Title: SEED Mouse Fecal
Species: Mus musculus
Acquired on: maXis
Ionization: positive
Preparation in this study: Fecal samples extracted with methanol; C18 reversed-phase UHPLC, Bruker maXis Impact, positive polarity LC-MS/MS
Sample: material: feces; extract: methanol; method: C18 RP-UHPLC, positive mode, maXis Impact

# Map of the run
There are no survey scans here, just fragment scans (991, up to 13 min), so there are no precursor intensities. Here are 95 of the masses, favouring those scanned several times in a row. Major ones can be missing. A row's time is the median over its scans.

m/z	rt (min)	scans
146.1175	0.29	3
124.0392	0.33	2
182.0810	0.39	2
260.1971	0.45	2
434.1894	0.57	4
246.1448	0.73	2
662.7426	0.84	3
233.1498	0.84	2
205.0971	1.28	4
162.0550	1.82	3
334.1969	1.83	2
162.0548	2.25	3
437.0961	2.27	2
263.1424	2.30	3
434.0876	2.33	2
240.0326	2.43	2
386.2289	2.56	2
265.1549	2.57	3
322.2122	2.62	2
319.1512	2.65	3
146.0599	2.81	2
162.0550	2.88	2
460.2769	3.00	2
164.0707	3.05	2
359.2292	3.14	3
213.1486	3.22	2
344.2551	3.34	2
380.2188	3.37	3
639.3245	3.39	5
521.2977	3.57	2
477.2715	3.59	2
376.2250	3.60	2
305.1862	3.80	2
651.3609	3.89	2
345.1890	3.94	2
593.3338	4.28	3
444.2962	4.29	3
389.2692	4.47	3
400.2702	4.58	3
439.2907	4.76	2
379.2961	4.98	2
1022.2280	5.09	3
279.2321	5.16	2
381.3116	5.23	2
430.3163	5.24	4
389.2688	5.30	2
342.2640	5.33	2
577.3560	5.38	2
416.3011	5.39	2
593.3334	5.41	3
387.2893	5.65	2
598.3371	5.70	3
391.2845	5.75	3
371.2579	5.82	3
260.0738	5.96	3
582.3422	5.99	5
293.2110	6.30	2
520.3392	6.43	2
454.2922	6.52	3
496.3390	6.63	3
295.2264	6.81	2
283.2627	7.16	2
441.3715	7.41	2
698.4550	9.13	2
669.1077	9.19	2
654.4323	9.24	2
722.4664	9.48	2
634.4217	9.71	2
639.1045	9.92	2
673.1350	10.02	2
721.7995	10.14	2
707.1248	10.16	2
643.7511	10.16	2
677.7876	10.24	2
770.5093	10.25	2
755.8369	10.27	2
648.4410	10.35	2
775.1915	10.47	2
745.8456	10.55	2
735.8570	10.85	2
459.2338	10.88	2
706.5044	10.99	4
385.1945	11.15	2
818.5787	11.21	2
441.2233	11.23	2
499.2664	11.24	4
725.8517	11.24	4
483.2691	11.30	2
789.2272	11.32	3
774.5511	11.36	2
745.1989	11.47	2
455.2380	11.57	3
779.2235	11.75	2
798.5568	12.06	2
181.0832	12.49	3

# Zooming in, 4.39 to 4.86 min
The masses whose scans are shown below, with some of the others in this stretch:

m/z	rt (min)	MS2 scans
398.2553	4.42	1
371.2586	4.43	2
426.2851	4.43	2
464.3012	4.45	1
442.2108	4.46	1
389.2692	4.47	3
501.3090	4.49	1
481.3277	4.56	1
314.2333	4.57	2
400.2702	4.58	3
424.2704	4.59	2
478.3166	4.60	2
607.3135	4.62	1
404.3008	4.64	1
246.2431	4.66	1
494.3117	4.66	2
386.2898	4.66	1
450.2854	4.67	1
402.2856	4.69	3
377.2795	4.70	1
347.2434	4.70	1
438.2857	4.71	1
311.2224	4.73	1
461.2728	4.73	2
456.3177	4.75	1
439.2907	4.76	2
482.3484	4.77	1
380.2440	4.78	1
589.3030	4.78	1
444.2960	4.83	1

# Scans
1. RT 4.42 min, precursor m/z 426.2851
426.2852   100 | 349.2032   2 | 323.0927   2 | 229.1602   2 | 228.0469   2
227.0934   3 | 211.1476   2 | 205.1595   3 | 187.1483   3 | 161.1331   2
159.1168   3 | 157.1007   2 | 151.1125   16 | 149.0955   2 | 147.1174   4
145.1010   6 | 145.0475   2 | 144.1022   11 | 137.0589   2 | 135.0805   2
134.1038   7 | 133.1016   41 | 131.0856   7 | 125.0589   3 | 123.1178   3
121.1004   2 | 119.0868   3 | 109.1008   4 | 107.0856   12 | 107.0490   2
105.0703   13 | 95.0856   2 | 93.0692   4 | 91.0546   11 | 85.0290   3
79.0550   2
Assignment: Ion formula C23H40NO6+; adduct and structure open. Confidence 0.96.
Assigned peaks: 79.0550 C6H7+; 85.0290 C4H5O2+; 91.0546 C7H7+; 93.0692 C7H9+; 95.0856 C7H11+; 105.0703 C8H9+; 107.0490 C7H7O+; 107.0856 C8H11+; 109.1008 C8H13+; 121.1004 C9H13+; 125.0589 C7H9O2+; 131.0856 C10H11+; 133.1016 C10H13+; 135.0805 C9H11O+; 137.0589 C8H9O2+; 144.1022 C7H14NO2+; 145.1010 C11H13+; 147.1174 C11H15+; 149.0955 C10H13O+; 151.1125 C10H15O+; 157.1007 C12H13+; 159.1168 C12H15+; 161.1331 C12H17+; 187.1483 C14H19+; 205.1595 C14H21O+; 211.1476 C16H19+; 426.2852 C23H40NO6+ precursor

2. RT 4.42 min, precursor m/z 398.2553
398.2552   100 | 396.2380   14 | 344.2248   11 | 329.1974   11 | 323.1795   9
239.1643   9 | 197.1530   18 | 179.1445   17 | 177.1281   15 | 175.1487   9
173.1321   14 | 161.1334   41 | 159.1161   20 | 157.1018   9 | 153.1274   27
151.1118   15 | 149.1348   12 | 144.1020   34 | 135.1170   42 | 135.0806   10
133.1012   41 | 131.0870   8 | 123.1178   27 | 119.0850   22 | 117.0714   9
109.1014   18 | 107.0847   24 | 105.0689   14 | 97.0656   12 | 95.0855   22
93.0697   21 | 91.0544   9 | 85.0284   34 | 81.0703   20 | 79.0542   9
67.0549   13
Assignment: Fragments are those of a acylcarnitine. Mass fits CAR 14:3;O2, C21H35NO6, as [M+H]+.
Assigned peaks: 67.0549 C5H7+; 79.0542 C6H7+; 81.0703 C6H9+; 85.0284 C4H5O2+; 91.0544 C7H7+; 93.0697 C7H9+; 95.0855 C7H11+; 97.0656 C6H9O+; 105.0689 C8H9+; 107.0847 C8H11+; 109.1014 C8H13+; 119.0850 C9H11+; 133.1012 C10H13+; 135.0806 C9H11O+; 135.1170 C10H15+; 144.1020 C7H14NO2+; 151.1118 C10H15O+; 153.1274 C10H17O+; 157.1018 C12H13+; 159.1161 C12H15+; 173.1321 C13H17+; 175.1487 C13H19+; 177.1281 C12H17O+; 197.1530 C12H21O2+; 239.1643 C14H23O3+; 398.2552 C21H36NO6+ precursor

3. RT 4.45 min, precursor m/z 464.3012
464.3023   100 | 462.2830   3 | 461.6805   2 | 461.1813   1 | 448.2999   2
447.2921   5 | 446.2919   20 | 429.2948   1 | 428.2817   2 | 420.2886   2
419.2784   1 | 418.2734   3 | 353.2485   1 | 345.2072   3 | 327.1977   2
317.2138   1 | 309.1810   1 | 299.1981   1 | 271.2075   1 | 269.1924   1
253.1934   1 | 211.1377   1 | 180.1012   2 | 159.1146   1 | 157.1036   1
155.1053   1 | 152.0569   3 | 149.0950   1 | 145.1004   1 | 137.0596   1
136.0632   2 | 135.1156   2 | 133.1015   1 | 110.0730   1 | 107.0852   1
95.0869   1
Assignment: Ion formula probably C26H42NO6+. Confidence 0.52.
Assigned peaks: 107.0852 C8H11+; 133.1015 C10H13+; 137.0596 C8H9O2+; 145.1004 C11H13+; 149.0950 C10H13O+; 180.1012 C10H14NO2+; 345.2072 C21H29O4+; 353.2485 C24H33O2+; 420.2886 C25H40O5+•; 446.2919 C26H40NO5+ loss of H2O; 464.3023 C26H42NO6+ precursor

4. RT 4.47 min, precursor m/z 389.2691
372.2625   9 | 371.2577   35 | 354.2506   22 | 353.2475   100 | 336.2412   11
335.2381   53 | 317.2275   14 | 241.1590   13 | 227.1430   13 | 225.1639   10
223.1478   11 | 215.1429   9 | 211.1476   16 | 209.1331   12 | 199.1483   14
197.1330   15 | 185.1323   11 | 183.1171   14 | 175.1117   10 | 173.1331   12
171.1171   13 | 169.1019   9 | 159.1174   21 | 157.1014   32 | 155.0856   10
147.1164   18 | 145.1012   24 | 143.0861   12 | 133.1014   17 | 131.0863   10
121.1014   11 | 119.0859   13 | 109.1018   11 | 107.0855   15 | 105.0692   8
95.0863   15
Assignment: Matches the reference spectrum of 3alpha,6beta,7beta,12alpha-Tetrahydroxy-5beta-cholan-24-oic Acid. Formula C24H40O6, ion [M+H-2H2O]+, structure CC(CCC(=O)O)C1CCC2C3C(O)C(O)C4CC(O)CCC4(C)C3CC(O)C12C. Belongs to Lipids and lipid-like molecules / Steroids and steroid derivatives.
Assigned peaks: 95.0863 C7H11+; 105.0692 C8H9+; 107.0855 C8H11+; 119.0859 C9H11+; 121.1014 C9H13+; 131.0863 C10H11+; 133.1014 C10H13+; 143.0861 C11H11+; 145.1012 C11H13+; 147.1164 C11H15+; 157.1014 C12H13+; 159.1174 C12H15+; 169.1019 C13H13+; 171.1171 C13H15+; 173.1331 C13H17+; 175.1117 C12H15O+; 183.1171 C14H15+; 185.1323 C14H17+; 197.1330 C15H17+; 199.1483 C15H19+; 209.1331 C16H17+; 211.1476 C16H19+; 215.1429 C15H19O+; 225.1639 C17H21+; 227.1430 C16H19O+; 241.1590 C17H21O+; 317.2275 C24H29+; 335.2381 C24H31O+ loss of 3 H2O; 353.2475 C24H33O2+ loss of 2 H2O; 371.2577 C24H35O3+ loss of H2O

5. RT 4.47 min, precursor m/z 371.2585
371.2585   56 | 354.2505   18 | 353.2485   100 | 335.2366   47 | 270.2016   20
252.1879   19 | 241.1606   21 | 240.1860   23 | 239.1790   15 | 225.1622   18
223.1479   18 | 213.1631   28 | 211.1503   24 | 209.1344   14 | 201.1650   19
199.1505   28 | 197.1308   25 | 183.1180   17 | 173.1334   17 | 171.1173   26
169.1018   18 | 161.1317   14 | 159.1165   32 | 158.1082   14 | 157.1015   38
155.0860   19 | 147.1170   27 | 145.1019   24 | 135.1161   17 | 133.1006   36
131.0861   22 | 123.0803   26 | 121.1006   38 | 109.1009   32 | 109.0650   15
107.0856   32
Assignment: Ion formula C24H35O3+; adduct and structure open. Confidence 1.00. Class: Steroids and steroid derivatives.
Assigned peaks: 107.0856 C8H11+; 109.0650 C7H9O+; 109.1009 C8H13+; 121.1006 C9H13+; 123.0803 C8H11O+; 131.0861 C10H11+; 133.1006 C10H13+; 135.1161 C10H15+; 145.1019 C11H13+; 147.1170 C11H15+; 155.0860 C12H11+; 157.1015 C12H13+; 158.1082 C12H14+•; 159.1165 C12H15+; 161.1317 C12H17+; 169.1018 C13H13+; 171.1173 C13H15+; 213.1631 C16H21+; 223.1479 C17H19+; 239.1790 C18H23+; 240.1860 C18H24+•; 252.1879 C19H24+•; 335.2366 C24H31O+ loss of 2 H2O; 353.2485 C24H33O2+ loss of H2O; 371.2585 C24H35O3+ precursor

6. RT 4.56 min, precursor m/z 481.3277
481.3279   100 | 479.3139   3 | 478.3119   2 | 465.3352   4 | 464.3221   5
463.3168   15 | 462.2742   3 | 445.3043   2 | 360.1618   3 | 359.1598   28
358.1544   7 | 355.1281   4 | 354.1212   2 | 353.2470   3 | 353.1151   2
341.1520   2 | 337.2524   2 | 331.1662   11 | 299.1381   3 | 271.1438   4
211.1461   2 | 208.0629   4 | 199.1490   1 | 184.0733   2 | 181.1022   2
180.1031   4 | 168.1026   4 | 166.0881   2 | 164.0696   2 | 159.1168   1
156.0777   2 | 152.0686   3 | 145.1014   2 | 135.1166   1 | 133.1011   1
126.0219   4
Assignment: Neutral losses: H2O to 463.3168. By mass alone: 168.1026 C9H14NO2+, 159.1168 C12H15+, 145.1014 C11H13+, 135.1166 C10H15+, 133.1011 C10H13+.

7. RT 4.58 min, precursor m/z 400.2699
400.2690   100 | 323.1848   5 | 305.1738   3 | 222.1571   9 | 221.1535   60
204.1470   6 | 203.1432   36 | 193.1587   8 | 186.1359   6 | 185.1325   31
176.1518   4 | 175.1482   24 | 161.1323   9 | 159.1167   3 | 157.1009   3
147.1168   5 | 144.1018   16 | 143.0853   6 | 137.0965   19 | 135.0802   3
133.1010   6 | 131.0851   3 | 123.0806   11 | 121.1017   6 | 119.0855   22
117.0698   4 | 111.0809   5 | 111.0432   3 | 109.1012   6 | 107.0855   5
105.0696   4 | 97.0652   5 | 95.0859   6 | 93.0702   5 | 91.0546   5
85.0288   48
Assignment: Lipid: CAR 14:2;O2 (C21H37NO6, [M+H]+).
Assigned peaks: 85.0288 C4H5O2+; 91.0546 C7H7+; 93.0702 C7H9+; 95.0859 C7H11+; 97.0652 C6H9O+; 105.0696 C8H9+; 107.0855 C8H11+; 109.1012 C8H13+; 111.0432 C6H7O2+; 111.0809 C7H11O+; 117.0698 C9H9+; 119.0855 C9H11+; 121.1017 C9H13+; 123.0806 C8H11O+; 131.0851 C10H11+; 133.1010 C10H13+; 135.0802 C9H11O+; 137.0965 C9H13O+; 143.0853 C11H11+; 144.1018 C7H14NO2+; 147.1168 C11H15+; 157.1009 C12H13+; 159.1167 C12H15+; 161.1323 C12H17+; 175.1482 C13H19+; 185.1325 C14H17+; 193.1587 C13H21O+; 203.1432 C14H19O+; 221.1535 C14H21O2+; 305.1738 C18H25O4+; 323.1848 C18H27O5+; 400.2690 C21H38NO6+ precursor

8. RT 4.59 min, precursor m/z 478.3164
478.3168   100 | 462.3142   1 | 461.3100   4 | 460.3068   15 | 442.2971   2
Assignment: C27H44NO6+; most likely C27H43NO6 as [M+H]+. No structure assigned. Confidence 0.94. Class: Steroids and steroid derivatives.
Candidates for C27H43NO6 [M+H]+, with the chance of each: Pingbeimine C, CC1CCC2N(C1)CC1C(C(O)CC3(O)C1CC1C3C(O)C(=O)C3CC(O)CCC31C)C2(C)O: 0.23; CC1CCC2N(C1)CC1CC3CC4C(C(O)C(=O)C5CC(O)CCC54C)C3(O)C(O)C1C2(C)O: 0.04; something else: 0.73
Assigned peaks: 442.2971 C27H40NO4+ loss of 2 H2O; 460.3068 C27H42NO5+ loss of H2O; 478.3168 C27H44NO6+ precursor

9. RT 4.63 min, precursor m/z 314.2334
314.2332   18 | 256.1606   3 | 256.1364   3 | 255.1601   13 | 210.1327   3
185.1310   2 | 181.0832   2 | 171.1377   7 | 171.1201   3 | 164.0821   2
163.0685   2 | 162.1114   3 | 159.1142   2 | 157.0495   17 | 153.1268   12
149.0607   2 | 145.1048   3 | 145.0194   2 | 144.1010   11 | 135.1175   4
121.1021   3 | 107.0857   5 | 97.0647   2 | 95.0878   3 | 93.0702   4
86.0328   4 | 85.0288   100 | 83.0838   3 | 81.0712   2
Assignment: Fragments are those of a acylcarnitine. Mass fits CAR 10:1, C17H31NO4, as [M+H]+.
Assigned peaks: 85.0288 C4H5O2+; 93.0702 C7H9+; 107.0857 C8H11+; 135.1175 C10H15+; 144.1010 C7H14NO2+; 153.1268 C10H17O+; 157.0495 C7H9O4+; 171.1377 C10H19O2+; 255.1601 C14H23O4+ loss of C3H9N; 314.2332 C17H32NO4+ precursor

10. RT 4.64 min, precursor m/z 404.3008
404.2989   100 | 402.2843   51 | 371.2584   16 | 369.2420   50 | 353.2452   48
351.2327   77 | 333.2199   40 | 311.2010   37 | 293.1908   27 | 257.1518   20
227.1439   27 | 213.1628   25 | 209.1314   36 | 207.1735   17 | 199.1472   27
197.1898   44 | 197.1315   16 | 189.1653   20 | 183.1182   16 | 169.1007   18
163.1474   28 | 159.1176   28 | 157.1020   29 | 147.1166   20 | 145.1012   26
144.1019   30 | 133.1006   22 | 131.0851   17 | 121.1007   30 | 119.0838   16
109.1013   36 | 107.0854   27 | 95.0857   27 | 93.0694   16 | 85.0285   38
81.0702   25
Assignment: Fragments are those of a acylcarnitine. Mass fits CAR 14:0;O2, C21H41NO6, as [M+H]+.
Assigned peaks: 81.0702 C6H9+; 85.0285 C4H5O2+; 93.0694 C7H9+; 95.0857 C7H11+; 107.0854 C8H11+; 109.1013 C8H13+; 121.1007 C9H13+; 131.0851 C10H11+; 133.1006 C10H13+; 144.1019 C7H14NO2+; 145.1012 C11H13+; 147.1166 C11H15+; 157.1020 C12H13+; 159.1176 C12H15+; 163.1474 C12H19+; 169.1007 C13H13+; 197.1315 C15H17+; 197.1898 C13H25O+; 199.1472 C15H19+; 207.1735 C14H23O+; 209.1314 C16H17+; 213.1628 C16H21+; 404.2989 C21H42NO6+ precursor

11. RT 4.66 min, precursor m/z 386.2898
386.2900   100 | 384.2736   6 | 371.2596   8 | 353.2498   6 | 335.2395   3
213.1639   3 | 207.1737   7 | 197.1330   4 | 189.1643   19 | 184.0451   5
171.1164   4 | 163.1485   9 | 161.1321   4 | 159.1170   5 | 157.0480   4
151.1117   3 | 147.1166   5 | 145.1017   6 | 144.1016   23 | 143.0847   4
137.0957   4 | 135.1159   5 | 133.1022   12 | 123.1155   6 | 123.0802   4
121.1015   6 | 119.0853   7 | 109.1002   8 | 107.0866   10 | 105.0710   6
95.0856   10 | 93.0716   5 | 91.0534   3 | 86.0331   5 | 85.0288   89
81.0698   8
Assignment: Comes out with scan 10, and the two masses fit one molecule, C21H41NO6, as [M+H]+ there and [M+H-H2O]+ here. Without that clue: Lipid: CAR 14:1;O (C21H39NO5, [M+H]+).
Assigned peaks: 81.0698 C6H9+; 85.0288 C4H5O2+; 95.0856 C7H11+; 109.1002 C8H13+; 119.0853 C9H11+; 121.1015 C9H13+; 135.1159 C10H15+; 137.0957 C9H13O+; 143.0847 C11H11+; 144.1016 C7H14NO2+; 145.1017 C11H13+; 147.1166 C11H15+; 159.1170 C12H15+; 161.1321 C12H17+; 163.1485 C12H19+; 189.1643 C14H21+; 197.1330 C15H17+; 207.1737 C14H23O+; 386.2900 C21H40NO5+ precursor

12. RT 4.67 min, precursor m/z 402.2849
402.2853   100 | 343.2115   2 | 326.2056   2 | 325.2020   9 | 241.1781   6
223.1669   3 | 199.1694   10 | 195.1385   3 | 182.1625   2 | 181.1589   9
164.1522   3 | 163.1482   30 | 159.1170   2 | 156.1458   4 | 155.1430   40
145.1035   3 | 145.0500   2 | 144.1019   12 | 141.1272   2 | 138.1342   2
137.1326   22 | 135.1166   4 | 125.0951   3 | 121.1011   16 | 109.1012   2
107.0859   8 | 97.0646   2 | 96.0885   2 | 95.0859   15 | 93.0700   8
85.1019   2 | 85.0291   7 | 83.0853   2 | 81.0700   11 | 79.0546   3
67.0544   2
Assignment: C21H40NO6+; most likely C21H39NO6 as [M+H]+. No structure assigned. Confidence 0.90.
Assigned peaks: 67.0544 C5H7+; 79.0546 C6H7+; 81.0700 C6H9+; 83.0853 C6H11+; 85.0291 C4H5O2+; 85.1019 C6H13+; 93.0700 C7H9+; 95.0859 C7H11+; 97.0646 C6H9O+; 107.0859 C8H11+; 109.1012 C8H13+; 121.1011 C9H13+; 125.0951 C8H13O+; 135.1166 C10H15+; 137.1326 C10H17+; 141.1272 C9H17O+; 144.1019 C7H14NO2+; 145.0500 C6H9O4+; 155.1430 C10H19O+; 159.1170 C12H15+; 163.1482 C12H19+; 181.1589 C12H21O+; 195.1385 C12H19O2+; 199.1694 C12H23O2+; 325.2020 C18H29O5+; 343.2115 C18H31O6+ loss of C3H9N; 402.2853 C21H40NO6+ precursor

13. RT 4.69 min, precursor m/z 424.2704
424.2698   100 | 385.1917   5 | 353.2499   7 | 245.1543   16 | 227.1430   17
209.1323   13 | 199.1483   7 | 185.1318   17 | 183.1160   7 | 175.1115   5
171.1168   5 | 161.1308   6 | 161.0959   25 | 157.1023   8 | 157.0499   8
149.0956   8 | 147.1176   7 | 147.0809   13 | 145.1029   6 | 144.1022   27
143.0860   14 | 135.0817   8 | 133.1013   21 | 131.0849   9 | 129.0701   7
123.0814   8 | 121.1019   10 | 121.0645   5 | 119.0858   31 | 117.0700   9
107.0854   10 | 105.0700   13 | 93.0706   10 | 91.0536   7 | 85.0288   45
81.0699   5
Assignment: Lipid: CAR 16:4;O2 (C23H37NO6, [M+H]+).
Assigned peaks: 81.0699 C6H9+; 85.0288 C4H5O2+; 91.0536 C7H7+; 93.0706 C7H9+; 105.0700 C8H9+; 107.0854 C8H11+; 117.0700 C9H9+; 119.0858 C9H11+; 121.0645 C8H9O+; 121.1019 C9H13+; 129.0701 C10H9+; 131.0849 C10H11+; 133.1013 C10H13+; 143.0860 C11H11+; 144.1022 C7H14NO2+; 147.0809 C10H11O+; 147.1176 C11H15+; 149.0956 C10H13O+; 157.0499 C7H9O4+; 161.0959 C11H13O+; 171.1168 C13H15+; 175.1115 C12H15O+; 183.1160 C14H15+; 185.1318 C14H17+; 199.1483 C15H19+; 209.1323 C16H17+; 227.1430 C16H19O+; 245.1543 C16H21O2+; 424.2698 C23H38NO6+ precursor

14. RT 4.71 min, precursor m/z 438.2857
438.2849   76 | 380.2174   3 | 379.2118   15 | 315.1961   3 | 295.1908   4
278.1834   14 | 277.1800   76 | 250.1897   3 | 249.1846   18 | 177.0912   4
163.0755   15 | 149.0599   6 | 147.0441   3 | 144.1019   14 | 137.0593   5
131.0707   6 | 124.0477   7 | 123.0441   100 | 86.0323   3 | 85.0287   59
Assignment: acylcarnitine; CAR 17:4;O2; C24H39NO6; [M+H]+.
Assigned peaks: 85.0287 C4H5O2+; 123.0441 C7H7O2+; 131.0707 C6H11O3+; 137.0593 C8H9O2+; 144.1019 C7H14NO2+; 149.0599 C9H9O2+; 163.0755 C10H11O2+; 249.1846 C16H25O2+; 277.1800 C17H25O3+; 379.2118 C21H31O6+ loss of C3H9N; 438.2849 C24H40NO6+ precursor

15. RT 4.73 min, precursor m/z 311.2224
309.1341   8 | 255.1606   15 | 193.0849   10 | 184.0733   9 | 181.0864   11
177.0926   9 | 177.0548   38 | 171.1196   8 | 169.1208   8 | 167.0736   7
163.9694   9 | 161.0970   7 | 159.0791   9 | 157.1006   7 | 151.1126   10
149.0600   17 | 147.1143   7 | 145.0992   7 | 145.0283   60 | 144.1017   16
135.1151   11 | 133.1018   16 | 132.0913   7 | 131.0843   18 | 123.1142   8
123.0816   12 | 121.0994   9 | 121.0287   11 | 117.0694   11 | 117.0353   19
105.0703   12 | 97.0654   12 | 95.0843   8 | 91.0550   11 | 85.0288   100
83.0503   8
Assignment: Ion formula probably C18H31O4+. Confidence 0.54.
Assigned peaks: 85.0288 C4H5O2+; 91.0550 C7H7+; 97.0654 C6H9O+; 105.0703 C8H9+; 117.0694 C9H9+; 121.0287 C7H5O2+; 133.1018 C10H13+; 149.0600 C9H9O2+; 151.1126 C10H15O+; 157.1006 C12H13+; 181.0864 C10H13O3+

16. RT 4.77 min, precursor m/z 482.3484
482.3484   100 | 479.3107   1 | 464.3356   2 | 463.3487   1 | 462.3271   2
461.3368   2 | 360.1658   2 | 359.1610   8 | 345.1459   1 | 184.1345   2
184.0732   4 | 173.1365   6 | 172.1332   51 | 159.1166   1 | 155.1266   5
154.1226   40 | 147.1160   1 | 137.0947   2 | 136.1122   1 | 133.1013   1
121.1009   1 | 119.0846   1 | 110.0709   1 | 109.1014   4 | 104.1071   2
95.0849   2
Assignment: Candidate ion formulas, none certain: C27H48NO6+ 0.86. If right, neutral C27H47NO6, [M+H]+. Under C27H48NO6+: fragment formulas: 172.1332 C9H18NO2+, 154.1226 C9H16NO+, 109.1014 C8H13+, 95.0849 C7H11+.

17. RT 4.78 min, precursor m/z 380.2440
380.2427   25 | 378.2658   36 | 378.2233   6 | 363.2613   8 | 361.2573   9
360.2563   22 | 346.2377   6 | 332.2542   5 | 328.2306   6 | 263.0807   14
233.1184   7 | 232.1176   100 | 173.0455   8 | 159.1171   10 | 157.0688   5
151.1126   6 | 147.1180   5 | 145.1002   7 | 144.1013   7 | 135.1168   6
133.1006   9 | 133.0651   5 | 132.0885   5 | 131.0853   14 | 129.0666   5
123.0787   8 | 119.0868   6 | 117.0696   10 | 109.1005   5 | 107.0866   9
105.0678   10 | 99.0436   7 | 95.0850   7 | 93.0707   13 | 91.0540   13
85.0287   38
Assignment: Ion formula probably C21H34NO5+. Confidence 0.80.
Assigned peaks: 85.0287 C4H5O2+; 91.0540 C7H7+; 93.0707 C7H9+; 95.0850 C7H11+; 99.0436 C5H7O2+; 109.1005 C8H13+; 117.0696 C9H9+; 131.0853 C10H11+; 133.0651 C9H9O+; 133.1006 C10H13+; 135.1168 C10H15+; 144.1013 C7H14NO2+; 145.1002 C11H13+; 159.1171 C12H15+; 232.1176 C10H18NO5+; 380.2427 C21H34NO5+ precursor

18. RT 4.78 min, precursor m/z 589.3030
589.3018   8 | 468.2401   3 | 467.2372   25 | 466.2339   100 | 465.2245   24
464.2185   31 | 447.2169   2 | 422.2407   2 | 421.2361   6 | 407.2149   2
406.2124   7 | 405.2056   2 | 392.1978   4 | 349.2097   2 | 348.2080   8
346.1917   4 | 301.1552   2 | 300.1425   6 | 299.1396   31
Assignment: C33H41N4O6+; most likely C33H40N4O6 as [M+H]+. No structure assigned. Confidence 0.99. Class: Tetrapyrroles and derivatives.
Candidates for C33H40N4O6 [M+H]+, with the chance of each: CC=C1C(=CC2=NC(=Cc3[nH]c(CC4NC(=O)C(CC)=C4C)c(C)c3CCC(=O)O)C(CCC(=O)O)=C2C)NC(=O)C1C (in silico): 0.12; something else: 0.88
Assigned peaks: 299.1396 C17H19N2O3+; 406.2124 C24H28N3O3+; 464.2185 C26H30N3O5+; 466.2339 C26H32N3O5+; 589.3018 C33H41N4O6+ precursor

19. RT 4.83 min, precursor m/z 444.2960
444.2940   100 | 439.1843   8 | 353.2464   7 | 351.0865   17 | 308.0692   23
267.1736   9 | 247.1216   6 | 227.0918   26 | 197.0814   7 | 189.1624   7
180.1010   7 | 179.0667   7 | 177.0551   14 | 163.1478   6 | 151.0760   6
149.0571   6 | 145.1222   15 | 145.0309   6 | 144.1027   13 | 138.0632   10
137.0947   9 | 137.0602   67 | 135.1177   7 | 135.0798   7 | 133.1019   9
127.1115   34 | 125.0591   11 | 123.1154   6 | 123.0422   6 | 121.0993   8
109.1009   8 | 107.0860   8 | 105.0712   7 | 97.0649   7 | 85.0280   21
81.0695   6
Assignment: Ion formula probably C23H42NO7+. Another ion of the same compound would help confirm this. Confidence 0.86.
Assigned peaks: 81.0695 C6H9+; 85.0280 C4H5O2+; 97.0649 C6H9O+; 107.0860 C8H11+; 109.1009 C8H13+; 125.0591 C7H9O2+; 127.1115 C8H15O+; 133.1019 C10H13+; 135.0798 C9H11O+; 135.1177 C10H15+; 137.0602 C8H9O2+; 144.1027 C7H14NO2+; 145.1222 C8H17O2+; 151.0760 C9H11O2+; 163.1478 C12H19+; 177.0551 C10H9O3+; 180.1010 C10H14NO2+; 197.0814 C10H13O4+; 227.0918 C11H15O5+; 444.2940 C23H42NO7+ precursor

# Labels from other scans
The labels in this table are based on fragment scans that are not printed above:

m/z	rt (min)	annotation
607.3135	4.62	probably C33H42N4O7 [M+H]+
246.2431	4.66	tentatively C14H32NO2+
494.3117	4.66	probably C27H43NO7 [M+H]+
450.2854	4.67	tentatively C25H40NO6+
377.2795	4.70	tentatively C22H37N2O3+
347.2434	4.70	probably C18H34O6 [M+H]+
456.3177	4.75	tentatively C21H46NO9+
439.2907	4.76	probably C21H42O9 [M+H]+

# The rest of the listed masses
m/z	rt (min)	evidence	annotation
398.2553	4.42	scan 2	CAR 14:3;O2, C21H35NO6 [M+H]+
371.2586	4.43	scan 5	C24H35O3+
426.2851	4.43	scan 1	C23H40NO6+
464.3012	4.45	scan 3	tentatively C26H42NO6+
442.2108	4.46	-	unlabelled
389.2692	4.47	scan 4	putatively 3alpha,6beta,7beta,12alpha-Tetrahydroxy-5beta-cholan-24-oic Acid, C24H40O6 [M+H-2H2O]+
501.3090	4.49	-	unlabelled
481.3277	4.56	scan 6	unlabelled
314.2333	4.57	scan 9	CAR 10:1, C17H31NO4 [M+H]+
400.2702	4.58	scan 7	CAR 14:2;O2, C21H37NO6 [M+H]+
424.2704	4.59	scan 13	CAR 16:4;O2, C23H37NO6 [M+H]+
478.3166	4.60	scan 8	probably C27H43NO6 [M+H]+
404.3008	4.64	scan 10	CAR 14:0;O2, C21H41NO6 [M+H]+
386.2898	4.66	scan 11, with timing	CAR 14:1;O, C21H39NO5 [M+H]+, though it may just be [M+H-H2O]+ of the molecule that gives 404.3008 (CAR 14:0;O2)
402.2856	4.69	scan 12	probably C21H39NO6 [M+H]+
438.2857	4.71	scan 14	CAR 17:4;O2, C24H39NO6 [M+H]+
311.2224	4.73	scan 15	tentatively C18H31O4+
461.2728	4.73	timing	probably [M+Na]+ of the molecule that gives 439.2907 (C21H42O9)
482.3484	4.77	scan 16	unlabelled
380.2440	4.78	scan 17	tentatively C21H34NO5+
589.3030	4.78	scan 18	probably C33H40N4O6 [M+H]+
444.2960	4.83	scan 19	tentatively C23H42NO7+

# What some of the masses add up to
- At 4.76 min, 2 masses probably come from one molecule, C21H42O9: 439.2907 [M+H]+ and 461.2728 [M+Na]+.